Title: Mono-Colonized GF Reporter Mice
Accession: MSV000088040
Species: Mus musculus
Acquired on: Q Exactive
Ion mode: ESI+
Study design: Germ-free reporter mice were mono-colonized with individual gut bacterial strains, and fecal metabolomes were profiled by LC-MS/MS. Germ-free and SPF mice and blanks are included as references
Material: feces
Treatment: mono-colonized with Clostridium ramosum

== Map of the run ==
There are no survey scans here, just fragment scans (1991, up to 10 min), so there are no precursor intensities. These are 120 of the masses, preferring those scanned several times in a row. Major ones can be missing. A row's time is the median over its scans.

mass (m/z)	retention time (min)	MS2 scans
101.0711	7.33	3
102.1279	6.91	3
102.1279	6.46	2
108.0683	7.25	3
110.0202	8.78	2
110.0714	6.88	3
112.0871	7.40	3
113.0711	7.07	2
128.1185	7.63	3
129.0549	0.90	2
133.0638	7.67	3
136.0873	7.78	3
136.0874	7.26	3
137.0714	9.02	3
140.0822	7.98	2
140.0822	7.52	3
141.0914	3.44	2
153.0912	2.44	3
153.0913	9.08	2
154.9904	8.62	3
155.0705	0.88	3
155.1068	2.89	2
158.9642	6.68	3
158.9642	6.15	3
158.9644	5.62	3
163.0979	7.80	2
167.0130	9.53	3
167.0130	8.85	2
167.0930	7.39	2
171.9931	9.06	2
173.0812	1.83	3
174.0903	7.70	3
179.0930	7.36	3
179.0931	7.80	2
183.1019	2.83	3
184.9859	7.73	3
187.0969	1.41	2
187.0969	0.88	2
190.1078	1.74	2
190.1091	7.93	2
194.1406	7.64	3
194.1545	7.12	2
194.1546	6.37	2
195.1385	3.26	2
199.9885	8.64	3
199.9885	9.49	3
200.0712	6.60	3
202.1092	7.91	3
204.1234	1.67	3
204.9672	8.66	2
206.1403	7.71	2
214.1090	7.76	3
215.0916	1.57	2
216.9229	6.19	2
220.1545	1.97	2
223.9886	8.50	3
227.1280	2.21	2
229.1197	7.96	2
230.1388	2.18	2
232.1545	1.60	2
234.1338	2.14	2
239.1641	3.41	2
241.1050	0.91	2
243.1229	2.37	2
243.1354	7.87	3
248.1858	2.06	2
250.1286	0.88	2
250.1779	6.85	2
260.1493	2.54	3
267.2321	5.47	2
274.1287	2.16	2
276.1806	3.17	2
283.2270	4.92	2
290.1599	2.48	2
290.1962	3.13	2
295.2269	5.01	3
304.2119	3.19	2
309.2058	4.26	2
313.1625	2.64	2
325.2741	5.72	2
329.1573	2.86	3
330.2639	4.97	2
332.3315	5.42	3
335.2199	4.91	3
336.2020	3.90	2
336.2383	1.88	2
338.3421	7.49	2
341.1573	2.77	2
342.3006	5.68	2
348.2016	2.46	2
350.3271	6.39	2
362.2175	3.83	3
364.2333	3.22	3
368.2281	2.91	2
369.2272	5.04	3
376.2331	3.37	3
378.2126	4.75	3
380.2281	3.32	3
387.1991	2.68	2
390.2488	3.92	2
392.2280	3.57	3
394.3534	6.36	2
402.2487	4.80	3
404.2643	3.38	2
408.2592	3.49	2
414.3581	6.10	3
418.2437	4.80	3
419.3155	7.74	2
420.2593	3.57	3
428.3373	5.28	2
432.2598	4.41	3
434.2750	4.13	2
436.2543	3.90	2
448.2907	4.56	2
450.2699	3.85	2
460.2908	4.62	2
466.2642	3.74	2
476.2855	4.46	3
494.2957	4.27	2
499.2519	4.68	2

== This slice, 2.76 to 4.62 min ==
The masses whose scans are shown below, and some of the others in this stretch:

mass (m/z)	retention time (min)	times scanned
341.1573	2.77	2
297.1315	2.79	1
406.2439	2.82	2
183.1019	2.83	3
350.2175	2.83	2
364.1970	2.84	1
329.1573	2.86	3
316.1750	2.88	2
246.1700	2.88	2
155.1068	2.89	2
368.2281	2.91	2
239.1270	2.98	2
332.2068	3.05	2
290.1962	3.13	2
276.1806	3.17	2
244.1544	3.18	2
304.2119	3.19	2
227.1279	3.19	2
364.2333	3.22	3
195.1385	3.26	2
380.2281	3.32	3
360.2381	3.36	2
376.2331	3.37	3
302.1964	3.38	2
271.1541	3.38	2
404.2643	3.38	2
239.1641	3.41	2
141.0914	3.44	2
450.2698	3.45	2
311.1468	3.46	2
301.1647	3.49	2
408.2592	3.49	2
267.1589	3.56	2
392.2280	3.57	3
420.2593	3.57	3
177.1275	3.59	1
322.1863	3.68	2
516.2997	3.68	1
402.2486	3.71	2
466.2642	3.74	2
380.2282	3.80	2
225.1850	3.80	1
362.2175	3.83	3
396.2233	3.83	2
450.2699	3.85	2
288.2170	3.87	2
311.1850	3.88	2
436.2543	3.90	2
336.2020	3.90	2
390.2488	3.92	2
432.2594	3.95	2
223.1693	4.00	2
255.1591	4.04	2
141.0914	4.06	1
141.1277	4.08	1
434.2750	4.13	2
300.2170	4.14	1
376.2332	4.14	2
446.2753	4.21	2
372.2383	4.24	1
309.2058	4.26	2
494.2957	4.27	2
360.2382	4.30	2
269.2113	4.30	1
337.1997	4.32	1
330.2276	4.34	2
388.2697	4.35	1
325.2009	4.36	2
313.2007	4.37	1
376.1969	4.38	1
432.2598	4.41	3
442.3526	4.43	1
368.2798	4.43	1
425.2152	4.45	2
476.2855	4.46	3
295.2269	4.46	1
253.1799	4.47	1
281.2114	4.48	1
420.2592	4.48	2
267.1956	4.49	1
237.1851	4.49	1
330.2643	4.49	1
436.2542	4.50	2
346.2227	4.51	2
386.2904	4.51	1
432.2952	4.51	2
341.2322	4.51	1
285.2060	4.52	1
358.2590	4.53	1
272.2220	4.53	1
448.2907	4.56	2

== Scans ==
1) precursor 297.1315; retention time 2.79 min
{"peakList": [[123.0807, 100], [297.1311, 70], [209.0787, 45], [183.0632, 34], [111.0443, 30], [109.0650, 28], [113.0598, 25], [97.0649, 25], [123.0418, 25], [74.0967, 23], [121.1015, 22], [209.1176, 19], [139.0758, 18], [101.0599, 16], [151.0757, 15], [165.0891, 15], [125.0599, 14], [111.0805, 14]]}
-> The ion is C13H22NaO6+. Another ion of the same compound would help confirm this.
Fragment ions:
- 97.0649 C6H9O+
- 101.0599 C5H9O2+
- 109.0650 C7H9O+
- 111.0443 C6H7O2+
- 111.0805 C7H11O+
- 113.0598 C6H9O2+
- 123.0418 C5H8NaO2+
- 125.0599 C7H9O2+
- 139.0758 C8H11O2+
- 151.0757 C9H11O2+
- 165.0891 C8H14NaO2+
- 183.0632 C7H12NaO4+
- 209.0787 C9H14NaO4+ (loss of C4H8O2)
- 209.1176 C12H17O3+
- 297.1311 precursor

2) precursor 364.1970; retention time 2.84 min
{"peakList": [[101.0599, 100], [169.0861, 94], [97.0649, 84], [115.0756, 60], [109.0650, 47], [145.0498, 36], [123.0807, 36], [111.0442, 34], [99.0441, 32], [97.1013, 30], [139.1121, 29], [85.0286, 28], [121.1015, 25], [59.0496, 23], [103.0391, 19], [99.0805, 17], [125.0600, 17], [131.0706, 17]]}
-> The ion is C16H30NO8+. Another ion of the same compound would help confirm this.
Fragment ions:
- 59.0496 C3H7O+
- 85.0286 C4H5O2+
- 97.0649 C6H9O+
- 97.1013 C7H13+
- 99.0441 C5H7O2+
- 99.0805 C6H11O+
- 101.0599 C5H9O2+
- 103.0391 C4H7O3+
- 109.0650 C7H9O+
- 111.0442 C6H7O2+
- 115.0756 C6H11O2+
- 125.0600 C7H9O2+
- 131.0706 C6H11O3+
- 139.1121 C9H15O+
- 145.0498 C6H9O4+
- 169.0861 C9H13O3+

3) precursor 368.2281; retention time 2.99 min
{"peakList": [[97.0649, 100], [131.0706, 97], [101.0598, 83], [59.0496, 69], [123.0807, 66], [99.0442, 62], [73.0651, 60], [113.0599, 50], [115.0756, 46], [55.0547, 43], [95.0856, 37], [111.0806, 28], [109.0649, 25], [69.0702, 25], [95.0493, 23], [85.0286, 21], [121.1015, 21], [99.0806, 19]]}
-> Likely formula C16H30O8 ([M+NH4]+, ion C16H34NO8+).
Fragment ions:
- 55.0547 C4H7+
- 59.0496 C3H7O+
- 69.0702 C5H9+
- 73.0651 C4H9O+
- 85.0286 C4H5O2+
- 95.0493 C6H7O+
- 95.0856 C7H11+
- 97.0649 C6H9O+
- 99.0442 C5H7O2+
- 99.0806 C6H11O+
- 101.0598 C5H9O2+
- 109.0649 C7H9O+
- 111.0806 C7H11O+
- 113.0599 C6H9O2+
- 115.0756 C6H11O2+
- 131.0706 C6H11O3+

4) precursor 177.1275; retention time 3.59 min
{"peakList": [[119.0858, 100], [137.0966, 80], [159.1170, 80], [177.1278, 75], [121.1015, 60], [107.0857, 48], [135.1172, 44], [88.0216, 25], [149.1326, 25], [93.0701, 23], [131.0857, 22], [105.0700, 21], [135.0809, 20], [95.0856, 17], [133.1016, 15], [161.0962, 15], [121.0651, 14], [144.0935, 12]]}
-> The ion is C12H17O+.
Fragment ions:
- 93.0701 C7H9+ (loss of C5H8O)
- 95.0856 C7H11+ (loss of C5H6O)
- 105.0700 C8H9+ (loss of C4H8O)
- 107.0857 C8H11+ (loss of C4H6O)
- 119.0858 C9H11+ (loss of C3H6O)
- 121.0651 C8H9O+ (loss of C4H8)
- 131.0857 C10H11+ (loss of C2H6O)
- 133.1016 C10H13+ (loss of C2H4O)
- 135.0809 C9H11O+ (loss of C3H6)
- 135.1172 C10H15+ (loss of C2H2O)
- 144.0935 C11H12+•
- 149.1326 C11H17+ (loss of CO)
- 159.1170 C12H15+ (loss of H2O)
- 161.0962 C11H13O+ (loss of CH4)
- 177.1278 precursor

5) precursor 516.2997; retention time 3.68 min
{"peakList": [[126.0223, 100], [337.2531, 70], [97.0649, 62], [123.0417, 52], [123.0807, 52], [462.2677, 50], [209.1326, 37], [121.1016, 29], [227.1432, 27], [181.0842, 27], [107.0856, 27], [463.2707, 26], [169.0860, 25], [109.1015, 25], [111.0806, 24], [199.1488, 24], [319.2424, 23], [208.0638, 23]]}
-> [M+H]+ of C26H45NO7S: Taurocholic acid, CC(CCC(=O)NCCS(=O)(=O)O)C1CCC2C3C(O)CC4CC(O)CCC4(C)C3CC(O)C12C, or an isomer much like it. Class: Steroids and steroid derivatives.
Structure candidates for C26H45NO7S [M+H]+, most likely first:
- Taurocholic acid, CC(CCC(=O)NCCS(=O)(=O)O)C1CCC2C3C(O)CC4CC(O)CCC4(C)C3CC(O)C12C: 0.44
- CC(CCC(=O)NCCS(=O)(=O)O)C1CCC2C3(O)CCC4CC(O)CCC4(C)C3CC(O)C12C: 0.13
- taurohyocholic acid, CC(CCC(=O)NCCS(=O)(=O)O)C1CCC2C3C(O)C(O)C4CC(O)CCC4(C)C3CCC12C: 0.05
- CC(CCC(=O)NCCS(=O)(=O)O)C1CCC2C3CC(O)C4CC(O)CCC4(C)C3CC(O)C12C: 0.04
- CC(CCC(=O)NCCS(=O)(=O)O)C1CCC2(O)C3C(O)CC4CC(O)CCC4(C)C3CCC12C: 0.03
- something else: 0.31
Fragment ions:
- 97.0649 C6H9O+
- 107.0856 C8H11+
- 109.1015 C8H13+
- 111.0806 C7H11O+
- 126.0223 C2H8NO3S+
- 169.0860 C9H13O3+
- 199.1488 C15H19+
- 208.0638 C7H14NO4S+
- 209.1326 C16H17+
- 227.1432 C16H19O+
- 319.2424 C24H31+
- 337.2531 C24H33O+
- 462.2677 C26H40NO4S+ (loss of 3 H2O)

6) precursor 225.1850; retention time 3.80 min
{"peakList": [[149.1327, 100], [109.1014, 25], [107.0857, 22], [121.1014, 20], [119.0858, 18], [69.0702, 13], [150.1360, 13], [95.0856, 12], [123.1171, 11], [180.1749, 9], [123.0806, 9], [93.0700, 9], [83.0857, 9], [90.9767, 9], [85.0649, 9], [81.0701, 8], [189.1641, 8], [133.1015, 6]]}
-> Likely formula C14H24O2 ([M+H]+, ion C14H25O2+).
Fragment ions:
- 69.0702 C5H9+
- 81.0701 C6H9+
- 83.0857 C6H11+
- 85.0649 C5H9O+
- 93.0700 C7H9+
- 95.0856 C7H11+
- 107.0857 C8H11+
- 109.1014 C8H13+
- 119.0858 C9H11+
- 123.1171 C9H15+
- 149.1327 C11H17+ (loss of C3H8O2)
- 189.1641 C14H21+ (loss of 2 H2O)

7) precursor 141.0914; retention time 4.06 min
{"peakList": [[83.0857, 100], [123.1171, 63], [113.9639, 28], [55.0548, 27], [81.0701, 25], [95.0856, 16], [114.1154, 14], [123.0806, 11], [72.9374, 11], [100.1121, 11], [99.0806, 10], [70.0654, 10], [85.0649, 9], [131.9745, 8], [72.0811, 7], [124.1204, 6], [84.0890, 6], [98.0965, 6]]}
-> The ion is C8H13O2+.
Fragment ions:
- 55.0548 C4H7+ (loss of C4H6O2)
- 81.0701 C6H9+ (loss of C2H4O2)
- 83.0857 C6H11+ (loss of C2H2O2)
- 85.0649 C5H9O+ (loss of C3H4O)
- 95.0856 C7H11+ (loss of CH2O2)
- 99.0806 C6H11O+ (loss of C2H2O)

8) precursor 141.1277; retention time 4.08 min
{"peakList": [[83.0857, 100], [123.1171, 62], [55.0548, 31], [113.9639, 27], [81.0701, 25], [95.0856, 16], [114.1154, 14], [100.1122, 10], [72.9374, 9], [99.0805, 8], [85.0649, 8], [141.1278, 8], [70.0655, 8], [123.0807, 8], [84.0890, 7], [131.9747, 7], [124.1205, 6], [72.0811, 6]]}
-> Likely formula C9H16O ([M+H]+, ion C9H17O+).
Fragment ions:
- 55.0548 C4H7+ (loss of C5H10O)
- 81.0701 C6H9+ (loss of C3H8O)
- 83.0857 C6H11+ (loss of C3H6O)
- 85.0649 C5H9O+ (loss of C4H8)
- 95.0856 C7H11+ (loss of C2H6O)
- 99.0805 C6H11O+ (loss of C3H6)
- 123.1171 C9H15+ (loss of H2O)
- 141.1278 precursor

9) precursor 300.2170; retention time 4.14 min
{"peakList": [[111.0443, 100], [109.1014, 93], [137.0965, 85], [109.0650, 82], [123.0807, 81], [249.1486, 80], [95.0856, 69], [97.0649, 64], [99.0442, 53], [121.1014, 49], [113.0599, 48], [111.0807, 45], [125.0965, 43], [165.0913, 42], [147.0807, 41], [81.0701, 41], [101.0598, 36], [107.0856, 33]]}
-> Best ion formula, uncertain: C16H30NO4+.
Fragment ions:
- 81.0701 C6H9+
- 95.0856 C7H11+
- 97.0649 C6H9O+
- 99.0442 C5H7O2+
- 101.0598 C5H9O2+
- 107.0856 C8H11+
- 109.0650 C7H9O+
- 109.1014 C8H13+
- 111.0443 C6H7O2+
- 111.0807 C7H11O+
- 113.0599 C6H9O2+
- 125.0965 C8H13O+
- 147.0807 C10H11O+
- 165.0913 C10H13O2+

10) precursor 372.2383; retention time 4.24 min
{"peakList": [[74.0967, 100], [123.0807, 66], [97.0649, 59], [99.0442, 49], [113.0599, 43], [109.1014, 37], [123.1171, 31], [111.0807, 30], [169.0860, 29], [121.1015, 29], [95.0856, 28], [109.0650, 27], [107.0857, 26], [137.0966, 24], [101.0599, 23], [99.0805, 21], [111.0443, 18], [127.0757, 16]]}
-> The ion is C19H34NO6+.
Fragment ions:
- 95.0856 C7H11+
- 97.0649 C6H9O+
- 99.0442 C5H7O2+
- 99.0805 C6H11O+
- 101.0599 C5H9O2+
- 107.0857 C8H11+
- 109.0650 C7H9O+
- 109.1014 C8H13+
- 111.0443 C6H7O2+
- 111.0807 C7H11O+
- 113.0599 C6H9O2+
- 123.1171 C9H15+
- 127.0757 C7H11O2+
- 169.0860 C9H13O3+

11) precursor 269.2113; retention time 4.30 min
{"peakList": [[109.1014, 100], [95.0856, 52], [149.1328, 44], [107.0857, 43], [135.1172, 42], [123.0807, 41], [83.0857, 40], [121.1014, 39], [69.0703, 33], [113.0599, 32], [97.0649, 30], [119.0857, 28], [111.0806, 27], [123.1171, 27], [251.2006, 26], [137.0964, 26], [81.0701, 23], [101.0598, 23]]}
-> The ion is C16H29O3+.
Fragment ions:
- 69.0703 C5H9+
- 81.0701 C6H9+
- 83.0857 C6H11+
- 95.0856 C7H11+
- 97.0649 C6H9O+
- 101.0598 C5H9O2+
- 107.0857 C8H11+
- 109.1014 C8H13+
- 111.0806 C7H11O+
- 113.0599 C6H9O2+
- 119.0857 C9H11+
- 123.1171 C9H15+
- 135.1172 C10H15+
- 149.1328 C11H17+
- 251.2006 C16H27O2+ (loss of H2O)

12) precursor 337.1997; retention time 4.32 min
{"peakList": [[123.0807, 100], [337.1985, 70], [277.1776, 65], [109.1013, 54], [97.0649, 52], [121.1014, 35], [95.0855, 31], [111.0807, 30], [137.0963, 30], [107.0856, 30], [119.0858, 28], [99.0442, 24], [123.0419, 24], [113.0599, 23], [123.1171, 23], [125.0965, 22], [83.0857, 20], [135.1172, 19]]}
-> Best ion formula, uncertain: C17H30NaO5+. Another ion of the same compound would help confirm this.
Fragment ions:
- 83.0857 C6H11+
- 95.0855 C7H11+
- 97.0649 C6H9O+
- 99.0442 C5H7O2+
- 107.0856 C8H11+
- 109.1013 C8H13+
- 111.0807 C7H11O+
- 113.0599 C6H9O2+
- 119.0858 C9H11+
- 123.0419 C5H8NaO2+
- 123.1171 C9H15+
- 125.0965 C8H13O+
- 135.1172 C10H15+
- 277.1776 C15H26NaO3+ (loss of C2H4O2)
- 337.1985 precursor

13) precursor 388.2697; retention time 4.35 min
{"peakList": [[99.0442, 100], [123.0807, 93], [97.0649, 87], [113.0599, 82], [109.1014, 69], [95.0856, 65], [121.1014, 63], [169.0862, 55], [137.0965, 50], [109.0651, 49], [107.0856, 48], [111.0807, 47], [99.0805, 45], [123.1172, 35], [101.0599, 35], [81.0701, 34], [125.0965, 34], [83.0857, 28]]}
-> The ion is C20H38NO6+.
Fragment ions:
- 81.0701 C6H9+
- 83.0857 C6H11+
- 95.0856 C7H11+
- 97.0649 C6H9O+
- 99.0442 C5H7O2+
- 99.0805 C6H11O+
- 101.0599 C5H9O2+
- 107.0856 C8H11+
- 109.0651 C7H9O+
- 109.1014 C8H13+
- 111.0807 C7H11O+
- 113.0599 C6H9O2+
- 123.1172 C9H15+
- 125.0965 C8H13O+
- 169.0862 C9H13O3+

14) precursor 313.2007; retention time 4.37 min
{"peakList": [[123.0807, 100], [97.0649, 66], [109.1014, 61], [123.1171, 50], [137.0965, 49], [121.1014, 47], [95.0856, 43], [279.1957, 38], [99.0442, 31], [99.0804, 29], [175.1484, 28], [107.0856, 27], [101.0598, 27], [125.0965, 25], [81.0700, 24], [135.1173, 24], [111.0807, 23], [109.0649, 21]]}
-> The ion is C17H29O5+. Another ion of the same compound would help confirm this.
Fragment ions:
- 81.0700 C6H9+
- 95.0856 C7H11+
- 97.0649 C6H9O+
- 99.0442 C5H7O2+
- 99.0804 C6H11O+
- 101.0598 C5H9O2+
- 107.0856 C8H11+
- 109.0649 C7H9O+
- 109.1014 C8H13+
- 111.0807 C7H11O+
- 123.1171 C9H15+
- 125.0965 C8H13O+
- 135.1173 C10H15+
- 175.1484 C13H19+

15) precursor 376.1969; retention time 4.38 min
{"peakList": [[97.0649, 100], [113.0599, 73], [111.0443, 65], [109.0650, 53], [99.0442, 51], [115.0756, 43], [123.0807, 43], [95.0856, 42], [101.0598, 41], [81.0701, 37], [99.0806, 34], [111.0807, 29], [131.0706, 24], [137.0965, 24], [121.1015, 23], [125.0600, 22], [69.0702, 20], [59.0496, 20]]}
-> Likely formula C17H26O8 ([M+NH4]+, ion C17H30NO8+).
Fragment ions:
- 59.0496 C3H7O+
- 69.0702 C5H9+
- 81.0701 C6H9+
- 95.0856 C7H11+
- 97.0649 C6H9O+
- 99.0442 C5H7O2+
- 99.0806 C6H11O+
- 101.0598 C5H9O2+
- 109.0650 C7H9O+
- 111.0443 C6H7O2+
- 111.0807 C7H11O+
- 113.0599 C6H9O2+
- 115.0756 C6H11O2+
- 125.0600 C7H9O2+
- 131.0706 C6H11O3+

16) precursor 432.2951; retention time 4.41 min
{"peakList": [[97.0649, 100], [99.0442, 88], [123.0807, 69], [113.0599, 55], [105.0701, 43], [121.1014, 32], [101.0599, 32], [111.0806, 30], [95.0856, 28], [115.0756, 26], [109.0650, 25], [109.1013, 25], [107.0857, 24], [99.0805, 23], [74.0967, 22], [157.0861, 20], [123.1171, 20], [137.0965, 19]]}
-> The ion is C22H42NO7+.
Fragment ions:
- 95.0856 C7H11+
- 97.0649 C6H9O+
- 99.0442 C5H7O2+
- 99.0805 C6H11O+
- 101.0599 C5H9O2+
- 105.0701 C8H9+
- 107.0857 C8H11+
- 109.0650 C7H9O+
- 109.1013 C8H13+
- 111.0806 C7H11O+
- 113.0599 C6H9O2+
- 115.0756 C6H11O2+
- 123.1171 C9H15+
- 157.0861 C8H13O3+

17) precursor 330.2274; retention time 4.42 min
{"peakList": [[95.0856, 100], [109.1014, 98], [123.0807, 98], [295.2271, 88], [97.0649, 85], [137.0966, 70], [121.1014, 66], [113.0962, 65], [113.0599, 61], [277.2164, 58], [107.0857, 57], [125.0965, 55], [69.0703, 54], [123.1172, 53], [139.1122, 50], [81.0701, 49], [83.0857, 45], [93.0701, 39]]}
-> Likely formula C17H28O5 ([M+NH4]+, ion C17H32NO5+).
Fragment ions:
- 69.0703 C5H9+
- 81.0701 C6H9+
- 83.0857 C6H11+
- 93.0701 C7H9+
- 95.0856 C7H11+
- 97.0649 C6H9O+
- 107.0857 C8H11+
- 109.1014 C8H13+
- 113.0599 C6H9O2+
- 113.0962 C7H13O+
- 123.1172 C9H15+
- 125.0965 C8H13O+
- 139.1122 C9H15O+

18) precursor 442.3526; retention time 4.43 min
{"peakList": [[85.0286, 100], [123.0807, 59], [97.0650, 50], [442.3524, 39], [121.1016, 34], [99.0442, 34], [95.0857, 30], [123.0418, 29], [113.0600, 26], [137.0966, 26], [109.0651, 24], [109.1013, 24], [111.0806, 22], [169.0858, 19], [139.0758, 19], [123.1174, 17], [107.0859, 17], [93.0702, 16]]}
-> acylcarnitine; CAR 18:1;O; C25H47NO5; [M+H]+.
Fragment ions:
- 85.0286 C4H5O2+
- 93.0702 C7H9+
- 95.0857 C7H11+
- 97.0650 C6H9O+
- 99.0442 C5H7O2+
- 107.0859 C8H11+
- 109.0651 C7H9O+
- 109.1013 C8H13+
- 111.0806 C7H11O+
- 113.0600 C6H9O2+
- 123.1174 C9H15+
- 139.0758 C8H11O2+
- 169.0858 C9H13O3+
- 442.3524 precursor

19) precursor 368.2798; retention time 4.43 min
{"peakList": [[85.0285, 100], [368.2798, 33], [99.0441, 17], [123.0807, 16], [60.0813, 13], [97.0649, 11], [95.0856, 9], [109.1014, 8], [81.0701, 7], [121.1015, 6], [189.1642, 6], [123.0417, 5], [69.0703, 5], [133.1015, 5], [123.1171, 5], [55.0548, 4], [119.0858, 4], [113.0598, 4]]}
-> The ion is C21H38NO4+. Class: Fatty Acyls.
Fragment ions:
- 55.0548 C4H7+
- 60.0813 C3H10N+
- 69.0703 C5H9+
- 81.0701 C6H9+
- 85.0285 C4H5O2+
- 95.0856 C7H11+
- 97.0649 C6H9O+
- 99.0441 C5H7O2+
- 109.1014 C8H13+
- 113.0598 C6H9O2+
- 119.0858 C9H11+
- 123.1171 C9H15+
- 133.1015 C10H13+
- 189.1642 C14H21+
- 368.2798 precursor

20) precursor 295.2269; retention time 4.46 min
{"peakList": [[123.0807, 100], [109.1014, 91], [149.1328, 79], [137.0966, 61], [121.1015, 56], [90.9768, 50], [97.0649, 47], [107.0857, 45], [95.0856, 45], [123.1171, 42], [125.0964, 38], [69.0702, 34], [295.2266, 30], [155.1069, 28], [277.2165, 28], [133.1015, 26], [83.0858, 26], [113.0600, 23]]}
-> The ion is C18H31O3+.
Fragment ions:
- 69.0702 C5H9+
- 83.0858 C6H11+
- 95.0856 C7H11+
- 97.0649 C6H9O+
- 107.0857 C8H11+
- 109.1014 C8H13+
- 113.0600 C6H9O2+
- 123.1171 C9H15+
- 125.0964 C8H13O+
- 133.1015 C10H13+
- 149.1328 C11H17+
- 155.1069 C9H15O2+
- 277.2165 C18H29O2+ (loss of H2O)
- 295.2266 precursor

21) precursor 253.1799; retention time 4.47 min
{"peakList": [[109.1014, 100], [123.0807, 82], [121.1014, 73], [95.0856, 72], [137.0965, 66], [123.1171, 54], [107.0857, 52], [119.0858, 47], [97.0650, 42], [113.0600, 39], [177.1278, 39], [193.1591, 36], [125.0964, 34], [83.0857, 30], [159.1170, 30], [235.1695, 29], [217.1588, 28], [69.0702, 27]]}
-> Level 3: related to the [M+H-H2O]+ ion of 5-hydroxyculmorin, CC1(C)C(O)CCC2(C)C3C(O)CC2(C)C(O)C31, with +O (+15.9949 Da). That gives C15H25O3+. The formula is firmer than the structure.
Fragment ions:
- 69.0702 C5H9+
- 83.0857 C6H11+
- 95.0856 C7H11+
- 97.0650 C6H9O+
- 107.0857 C8H11+
- 109.1014 C8H13+
- 113.0600 C6H9O2+
- 119.0858 C9H11+
- 123.1171 C9H15+
- 125.0964 C8H13O+
- 159.1170 C12H15+
- 177.1278 C12H17O+ (loss of C3H8O2)
- 193.1591 C13H21O+ (loss of C2H4O2)
- 217.1588 C15H21O+ (loss of 2 H2O)
- 235.1695 C15H23O2+ (loss of H2O)

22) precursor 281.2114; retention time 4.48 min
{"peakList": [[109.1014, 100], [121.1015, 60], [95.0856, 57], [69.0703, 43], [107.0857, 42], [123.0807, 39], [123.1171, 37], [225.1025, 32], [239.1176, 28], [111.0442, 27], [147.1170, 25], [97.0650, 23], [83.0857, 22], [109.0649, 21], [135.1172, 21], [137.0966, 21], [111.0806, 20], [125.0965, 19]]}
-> The ion is C17H29O3+.
Fragment ions:
- 69.0703 C5H9+
- 83.0857 C6H11+
- 95.0856 C7H11+
- 97.0650 C6H9O+
- 107.0857 C8H11+
- 109.0649 C7H9O+
- 109.1014 C8H13+
- 111.0442 C6H7O2+
- 111.0806 C7H11O+
- 123.1171 C9H15+
- 125.0965 C8H13O+
- 135.1172 C10H15+
- 147.1170 C11H15+

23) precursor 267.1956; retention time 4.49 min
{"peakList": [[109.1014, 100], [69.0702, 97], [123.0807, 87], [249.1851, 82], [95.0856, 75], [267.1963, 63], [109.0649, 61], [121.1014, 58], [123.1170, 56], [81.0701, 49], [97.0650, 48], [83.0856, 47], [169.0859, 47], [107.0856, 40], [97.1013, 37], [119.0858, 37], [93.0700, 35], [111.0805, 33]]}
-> The ion is C16H27O3+.
Fragment ions:
- 69.0702 C5H9+
- 81.0701 C6H9+
- 83.0856 C6H11+
- 93.0700 C7H9+
- 95.0856 C7H11+
- 97.0650 C6H9O+
- 97.1013 C7H13+
- 107.0856 C8H11+
- 109.0649 C7H9O+
- 109.1014 C8H13+
- 111.0805 C7H11O+
- 119.0858 C9H11+
- 123.1170 C9H15+
- 169.0859 C9H13O3+ (loss of C7H14)
- 249.1851 C16H25O2+ (loss of H2O)
- 267.1963 precursor

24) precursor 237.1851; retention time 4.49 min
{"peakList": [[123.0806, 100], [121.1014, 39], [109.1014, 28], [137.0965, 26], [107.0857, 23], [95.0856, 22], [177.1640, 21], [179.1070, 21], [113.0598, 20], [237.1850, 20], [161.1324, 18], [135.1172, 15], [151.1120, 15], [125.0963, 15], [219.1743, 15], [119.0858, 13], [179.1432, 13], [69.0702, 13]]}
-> The ion is C15H25O2+.
Fragment ions:
- 69.0702 C5H9+
- 95.0856 C7H11+
- 107.0857 C8H11+
- 109.1014 C8H13+
- 113.0598 C6H9O2+
- 119.0858 C9H11+
- 125.0963 C8H13O+
- 135.1172 C10H15+
- 151.1120 C10H15O+ (loss of C5H10O)
- 161.1324 C12H17+ (loss of C3H8O2)
- 177.1640 C13H21+ (loss of C2H4O2)
- 179.1070 C11H15O2+ (loss of C4H10)
- 179.1432 C12H19O+ (loss of C3H6O)
- 219.1743 C15H23O+ (loss of H2O)
- 237.1850 precursor

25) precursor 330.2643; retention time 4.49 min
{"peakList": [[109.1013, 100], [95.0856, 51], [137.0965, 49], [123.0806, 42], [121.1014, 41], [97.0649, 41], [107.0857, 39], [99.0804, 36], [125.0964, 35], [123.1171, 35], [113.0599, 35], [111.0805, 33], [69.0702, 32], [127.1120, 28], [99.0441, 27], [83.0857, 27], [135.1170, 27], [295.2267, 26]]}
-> The ion is C18H36NO4+.
Fragment ions:
- 69.0702 C5H9+
- 83.0857 C6H11+
- 95.0856 C7H11+
- 97.0649 C6H9O+
- 99.0441 C5H7O2+
- 99.0804 C6H11O+
- 107.0857 C8H11+
- 109.1013 C8H13+
- 111.0805 C7H11O+
- 113.0599 C6H9O2+
- 123.1171 C9H15+
- 125.0964 C8H13O+
- 127.1120 C8H15O+
- 135.1170 C10H15+
- 295.2267 C18H31O3+ (loss of H2O + NH3)

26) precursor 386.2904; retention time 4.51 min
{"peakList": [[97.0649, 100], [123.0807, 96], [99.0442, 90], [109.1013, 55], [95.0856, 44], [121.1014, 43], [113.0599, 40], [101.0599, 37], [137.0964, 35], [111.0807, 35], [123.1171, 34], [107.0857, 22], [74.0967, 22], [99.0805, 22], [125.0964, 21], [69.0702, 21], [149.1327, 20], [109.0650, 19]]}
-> The ion is C21H40NO5+.
Fragment ions:
- 69.0702 C5H9+
- 95.0856 C7H11+
- 97.0649 C6H9O+
- 99.0442 C5H7O2+
- 99.0805 C6H11O+
- 101.0599 C5H9O2+
- 107.0857 C8H11+
- 109.0650 C7H9O+
- 109.1013 C8H13+
- 111.0807 C7H11O+
- 113.0599 C6H9O2+
- 123.1171 C9H15+
- 125.0964 C8H13O+
- 149.1327 C11H17+

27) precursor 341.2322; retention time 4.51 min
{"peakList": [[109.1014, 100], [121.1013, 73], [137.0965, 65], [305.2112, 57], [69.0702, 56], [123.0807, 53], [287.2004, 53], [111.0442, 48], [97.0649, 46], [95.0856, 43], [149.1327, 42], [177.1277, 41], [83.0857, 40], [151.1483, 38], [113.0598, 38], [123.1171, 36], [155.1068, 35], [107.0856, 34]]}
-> The ion is C19H33O5+.
Fragment ions:
- 69.0702 C5H9+
- 83.0857 C6H11+
- 95.0856 C7H11+
- 97.0649 C6H9O+
- 107.0856 C8H11+
- 109.1014 C8H13+
- 111.0442 C6H7O2+
- 113.0598 C6H9O2+
- 123.1171 C9H15+
- 149.1327 C11H17+
- 151.1483 C11H19+
- 155.1068 C9H15O2+
- 177.1277 C12H17O+
- 287.2004 C19H27O2+ (loss of 3 H2O)
- 305.2112 C19H29O3+ (loss of 2 H2O)

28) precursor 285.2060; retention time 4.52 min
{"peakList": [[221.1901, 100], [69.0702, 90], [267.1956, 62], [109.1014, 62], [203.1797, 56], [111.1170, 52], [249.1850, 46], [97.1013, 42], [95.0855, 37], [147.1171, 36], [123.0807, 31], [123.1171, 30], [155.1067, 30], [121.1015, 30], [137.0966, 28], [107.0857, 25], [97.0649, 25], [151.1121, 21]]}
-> The ion is C16H29O4+.
Fragment ions:
- 69.0702 C5H9+
- 95.0855 C7H11+
- 97.0649 C6H9O+
- 97.1013 C7H13+
- 107.0857 C8H11+
- 109.1014 C8H13+
- 111.1170 C8H15+
- 123.1171 C9H15+
- 147.1171 C11H15+
- 151.1121 C10H15O+
- 155.1067 C9H15O2+
- 203.1797 C15H23+
- 221.1901 C15H25O+ (loss of CH2O2 + H2O)
- 249.1850 C16H25O2+ (loss of 2 H2O)
- 267.1956 C16H27O3+ (loss of H2O)

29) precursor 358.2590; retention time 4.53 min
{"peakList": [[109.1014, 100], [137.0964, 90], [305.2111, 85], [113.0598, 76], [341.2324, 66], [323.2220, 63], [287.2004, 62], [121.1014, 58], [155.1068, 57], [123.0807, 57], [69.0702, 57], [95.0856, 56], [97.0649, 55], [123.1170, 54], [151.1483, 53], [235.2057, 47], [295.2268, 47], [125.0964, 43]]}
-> The ion is C19H36NO5+.
Fragment ions:
- 69.0702 C5H9+
- 95.0856 C7H11+
- 97.0649 C6H9O+
- 109.1014 C8H13+
- 113.0598 C6H9O2+
- 123.1170 C9H15+
- 125.0964 C8H13O+
- 151.1483 C11H19+
- 155.1068 C9H15O2+
- 235.2057 C16H27O+
- 287.2004 C19H27O2+
- 295.2268 C18H31O3+ (loss of CH5NO2)
- 305.2111 C19H29O3+ (loss of 2 H2O + NH3)
- 323.2220 C19H31O4+ (loss of H2O + NH3)
- 341.2324 C19H33O5+ (loss of NH3)

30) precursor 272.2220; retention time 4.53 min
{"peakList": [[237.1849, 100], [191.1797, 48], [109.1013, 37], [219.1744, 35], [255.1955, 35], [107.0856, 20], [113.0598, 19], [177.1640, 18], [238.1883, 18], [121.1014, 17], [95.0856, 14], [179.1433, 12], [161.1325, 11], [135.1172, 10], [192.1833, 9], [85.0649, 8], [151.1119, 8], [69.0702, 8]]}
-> Likely formula C15H26O3 ([M+NH4]+, ion C15H30NO3+).
Fragment ions:
- 69.0702 C5H9+
- 85.0649 C5H9O+
- 95.0856 C7H11+
- 107.0856 C8H11+
- 109.1013 C8H13+
- 113.0598 C6H9O2+
- 135.1172 C10H15+
- 161.1325 C12H17+
- 177.1640 C13H21+
- 179.1433 C12H19O+
- 191.1797 C14H23+
- 219.1744 C15H23O+ (loss of 2 H2O + NH3)
- 237.1849 C15H25O2+ (loss of H2O + NH3)
- 255.1955 C15H27O3+ (loss of NH3)

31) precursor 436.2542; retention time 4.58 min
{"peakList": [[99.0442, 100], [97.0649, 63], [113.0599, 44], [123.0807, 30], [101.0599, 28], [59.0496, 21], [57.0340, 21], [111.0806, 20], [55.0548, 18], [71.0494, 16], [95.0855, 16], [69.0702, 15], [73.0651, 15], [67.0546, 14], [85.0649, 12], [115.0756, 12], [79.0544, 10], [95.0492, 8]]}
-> Likely formula C20H34O9 ([M+NH4]+, ion C20H38NO9+).
Fragment ions:
- 55.0548 C4H7+
- 57.0340 C3H5O+
- 59.0496 C3H7O+
- 67.0546 C5H7+
- 69.0702 C5H9+
- 71.0494 C4H7O+
- 73.0651 C4H9O+
- 79.0544 C6H7+
- 85.0649 C5H9O+
- 95.0492 C6H7O+
- 95.0855 C7H11+
- 97.0649 C6H9O+
- 99.0442 C5H7O2+
- 101.0599 C5H9O2+
- 111.0806 C7H11O+
- 113.0599 C6H9O2+
- 115.0756 C6H11O2+

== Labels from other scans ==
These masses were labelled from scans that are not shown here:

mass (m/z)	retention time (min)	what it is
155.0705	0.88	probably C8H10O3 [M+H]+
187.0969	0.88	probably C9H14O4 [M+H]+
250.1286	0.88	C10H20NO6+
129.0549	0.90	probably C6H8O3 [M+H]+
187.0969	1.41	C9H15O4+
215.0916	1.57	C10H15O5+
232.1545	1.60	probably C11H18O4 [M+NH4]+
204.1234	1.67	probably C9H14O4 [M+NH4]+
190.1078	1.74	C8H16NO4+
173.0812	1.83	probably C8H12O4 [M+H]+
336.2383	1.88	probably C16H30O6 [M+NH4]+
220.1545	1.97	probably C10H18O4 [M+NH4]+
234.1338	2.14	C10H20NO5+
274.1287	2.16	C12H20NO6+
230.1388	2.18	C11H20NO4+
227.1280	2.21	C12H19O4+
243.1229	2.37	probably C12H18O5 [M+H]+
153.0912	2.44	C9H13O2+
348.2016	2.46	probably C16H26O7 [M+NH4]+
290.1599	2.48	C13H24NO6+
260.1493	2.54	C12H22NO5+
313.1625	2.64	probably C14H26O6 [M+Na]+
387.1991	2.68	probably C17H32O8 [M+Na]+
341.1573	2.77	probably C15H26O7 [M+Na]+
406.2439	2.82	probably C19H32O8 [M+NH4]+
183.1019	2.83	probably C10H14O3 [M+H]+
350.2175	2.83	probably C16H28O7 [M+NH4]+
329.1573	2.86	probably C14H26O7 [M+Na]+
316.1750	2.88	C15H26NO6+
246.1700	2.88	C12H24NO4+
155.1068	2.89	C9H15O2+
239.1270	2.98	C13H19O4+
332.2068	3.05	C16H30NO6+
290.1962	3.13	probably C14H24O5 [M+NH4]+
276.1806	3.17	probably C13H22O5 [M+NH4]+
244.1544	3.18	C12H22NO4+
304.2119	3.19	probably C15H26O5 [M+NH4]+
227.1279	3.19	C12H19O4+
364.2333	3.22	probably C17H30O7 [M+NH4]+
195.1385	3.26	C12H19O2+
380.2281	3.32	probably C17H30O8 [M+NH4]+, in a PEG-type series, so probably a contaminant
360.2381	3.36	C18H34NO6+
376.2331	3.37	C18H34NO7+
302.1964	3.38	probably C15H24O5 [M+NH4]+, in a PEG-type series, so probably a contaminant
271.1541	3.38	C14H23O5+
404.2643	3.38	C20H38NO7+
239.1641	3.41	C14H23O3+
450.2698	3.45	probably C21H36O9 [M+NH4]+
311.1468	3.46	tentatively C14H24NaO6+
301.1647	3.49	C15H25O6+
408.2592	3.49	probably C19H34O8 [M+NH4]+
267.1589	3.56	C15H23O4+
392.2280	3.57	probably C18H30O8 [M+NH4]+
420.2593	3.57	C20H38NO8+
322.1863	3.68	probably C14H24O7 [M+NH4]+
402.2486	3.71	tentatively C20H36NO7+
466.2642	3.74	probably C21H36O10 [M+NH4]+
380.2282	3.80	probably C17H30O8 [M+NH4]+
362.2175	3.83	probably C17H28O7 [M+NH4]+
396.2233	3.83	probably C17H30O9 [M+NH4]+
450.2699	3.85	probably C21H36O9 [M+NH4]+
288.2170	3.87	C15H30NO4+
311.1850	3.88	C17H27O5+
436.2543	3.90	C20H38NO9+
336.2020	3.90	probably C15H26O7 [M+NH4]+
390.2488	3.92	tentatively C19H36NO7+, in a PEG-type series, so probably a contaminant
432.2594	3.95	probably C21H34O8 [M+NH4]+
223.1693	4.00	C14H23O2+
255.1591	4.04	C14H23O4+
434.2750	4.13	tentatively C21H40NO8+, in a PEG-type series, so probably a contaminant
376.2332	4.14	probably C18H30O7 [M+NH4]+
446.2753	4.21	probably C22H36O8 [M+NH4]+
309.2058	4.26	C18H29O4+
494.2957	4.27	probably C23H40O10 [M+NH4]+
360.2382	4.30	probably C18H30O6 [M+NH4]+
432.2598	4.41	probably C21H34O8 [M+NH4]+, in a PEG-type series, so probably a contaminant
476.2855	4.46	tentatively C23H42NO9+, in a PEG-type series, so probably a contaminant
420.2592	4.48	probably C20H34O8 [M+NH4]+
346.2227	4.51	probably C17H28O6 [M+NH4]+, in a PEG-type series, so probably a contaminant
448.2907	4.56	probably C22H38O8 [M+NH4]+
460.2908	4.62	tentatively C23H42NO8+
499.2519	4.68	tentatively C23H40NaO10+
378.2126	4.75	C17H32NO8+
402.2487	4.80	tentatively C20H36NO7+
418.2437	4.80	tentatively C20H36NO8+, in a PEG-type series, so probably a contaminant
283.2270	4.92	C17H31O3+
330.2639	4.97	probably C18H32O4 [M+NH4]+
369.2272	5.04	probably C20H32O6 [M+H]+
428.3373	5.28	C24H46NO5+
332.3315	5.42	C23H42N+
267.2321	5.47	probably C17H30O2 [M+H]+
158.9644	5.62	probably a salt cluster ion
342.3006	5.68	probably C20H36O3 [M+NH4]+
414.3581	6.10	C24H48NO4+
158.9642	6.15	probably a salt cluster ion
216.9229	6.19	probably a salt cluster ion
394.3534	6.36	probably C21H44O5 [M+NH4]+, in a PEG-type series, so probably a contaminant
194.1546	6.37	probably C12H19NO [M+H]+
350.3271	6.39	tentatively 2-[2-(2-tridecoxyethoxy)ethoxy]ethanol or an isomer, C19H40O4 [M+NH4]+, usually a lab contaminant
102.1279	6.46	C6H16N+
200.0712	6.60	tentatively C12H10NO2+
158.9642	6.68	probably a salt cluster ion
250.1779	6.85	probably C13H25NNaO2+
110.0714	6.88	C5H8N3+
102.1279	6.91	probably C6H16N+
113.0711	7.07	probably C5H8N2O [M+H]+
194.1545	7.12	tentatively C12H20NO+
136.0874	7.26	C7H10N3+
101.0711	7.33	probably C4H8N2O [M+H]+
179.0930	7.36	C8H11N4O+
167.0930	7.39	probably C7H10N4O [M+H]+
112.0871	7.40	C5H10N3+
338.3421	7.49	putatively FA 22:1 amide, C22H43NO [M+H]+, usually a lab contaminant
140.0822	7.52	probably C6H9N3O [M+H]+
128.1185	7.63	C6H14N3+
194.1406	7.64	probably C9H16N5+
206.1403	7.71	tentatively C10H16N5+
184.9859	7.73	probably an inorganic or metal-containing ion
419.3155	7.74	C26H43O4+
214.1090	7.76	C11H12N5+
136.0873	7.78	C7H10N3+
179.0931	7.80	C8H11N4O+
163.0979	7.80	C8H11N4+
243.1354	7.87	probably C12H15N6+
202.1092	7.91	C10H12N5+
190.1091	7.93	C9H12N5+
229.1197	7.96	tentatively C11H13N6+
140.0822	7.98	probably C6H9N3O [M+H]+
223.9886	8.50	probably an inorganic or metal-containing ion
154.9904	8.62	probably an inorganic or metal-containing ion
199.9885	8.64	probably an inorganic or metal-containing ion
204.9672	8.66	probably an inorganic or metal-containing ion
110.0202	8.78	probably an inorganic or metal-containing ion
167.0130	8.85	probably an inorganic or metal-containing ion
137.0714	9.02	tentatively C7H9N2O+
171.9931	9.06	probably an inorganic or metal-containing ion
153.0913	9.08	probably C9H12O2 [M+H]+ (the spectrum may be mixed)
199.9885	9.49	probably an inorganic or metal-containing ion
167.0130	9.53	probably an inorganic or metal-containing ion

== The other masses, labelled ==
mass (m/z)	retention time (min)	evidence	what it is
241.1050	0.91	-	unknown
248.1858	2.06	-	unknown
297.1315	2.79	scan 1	probably C13H22NaO6+
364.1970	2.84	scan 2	probably C16H30NO8+
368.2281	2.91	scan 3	probably C16H30O8 [M+NH4]+
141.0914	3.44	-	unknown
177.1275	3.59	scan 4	C12H17O+
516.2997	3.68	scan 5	Taurocholic acid or an isomer, C26H45NO7S [M+H]+
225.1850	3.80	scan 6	probably C14H24O2 [M+H]+
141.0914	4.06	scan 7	C8H13O2+
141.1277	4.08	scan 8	probably C9H16O [M+H]+
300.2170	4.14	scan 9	tentatively C16H30NO4+
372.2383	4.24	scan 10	C19H34NO6+
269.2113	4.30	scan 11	C16H29O3+
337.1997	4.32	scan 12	tentatively C17H30NaO5+
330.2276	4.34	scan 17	probably C17H28O5 [M+NH4]+
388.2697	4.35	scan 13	C20H38NO6+
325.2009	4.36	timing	probably [M+H-H2O]+ of the molecule that gives 360.2382 (C18H30O6)
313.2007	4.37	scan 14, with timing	probably [M+H]+ of the molecule that gives 330.2276 (C17H28O5)
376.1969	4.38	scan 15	probably C17H26O8 [M+NH4]+
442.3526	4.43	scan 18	CAR 18:1;O, C25H47NO5 [M+H]+
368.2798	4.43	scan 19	C21H38NO4+
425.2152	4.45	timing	probably [M+Na]+ of the molecule that gives 420.2592 (C20H34O8)
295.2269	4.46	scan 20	C18H31O3+
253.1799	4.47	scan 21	C15H25O3+
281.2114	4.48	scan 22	C17H29O3+
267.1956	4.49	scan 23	C16H27O3+
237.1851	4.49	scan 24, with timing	probably [M+H-H2O]+ of the molecule that gives 272.2220 (C15H26O3)
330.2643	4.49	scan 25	C18H36NO4+
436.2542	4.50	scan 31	probably C20H34O9 [M+NH4]+
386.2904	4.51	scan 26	C21H40NO5+
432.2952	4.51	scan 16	C22H42NO7+
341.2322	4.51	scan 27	C19H33O5+
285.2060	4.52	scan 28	C16H29O4+
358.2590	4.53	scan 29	C19H36NO5+
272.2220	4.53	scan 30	probably C15H26O3 [M+NH4]+
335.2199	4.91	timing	probably [M+Na]+ of the molecule that gives 330.2639 (C18H32O4)
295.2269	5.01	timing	probably [M+H-H2O]+ of the molecule that gives 330.2639 (C18H32O4)
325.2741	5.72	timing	probably [M+H]+ of the molecule that gives 342.3006 (C20H36O3)
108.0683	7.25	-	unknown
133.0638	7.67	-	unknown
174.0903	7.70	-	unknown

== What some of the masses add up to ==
- At 4.30 min, 2 masses probably come from one molecule, C18H30O6: 360.2382 [M+NH4]+ and 325.2009 [M+H-H2O]+.
- At 4.34 min, 2 masses probably come from one molecule, C17H28O5: 330.2276 [M+NH4]+ and 313.2007 [M+H]+.
- At 4.48 min, 2 masses probably come from one molecule, C20H34O8: 420.2592 [M+NH4]+ and 425.2152 [M+Na]+.
- At 4.53 min, 2 masses probably come from one molecule, C15H26O3: 272.2220 [M+NH4]+ and 237.1851 [M+H-H2O]+.
- At 4.97 min, 3 masses probably come from one molecule, C18H32O4: 330.2639 [M+NH4]+, 335.2199 [M+Na]+ and 295.2269 [M+H-H2O]+.
- At 5.68 min, 2 masses probably come from one molecule, C20H36O3: 342.3006 [M+NH4]+ and 325.2741 [M+H]+.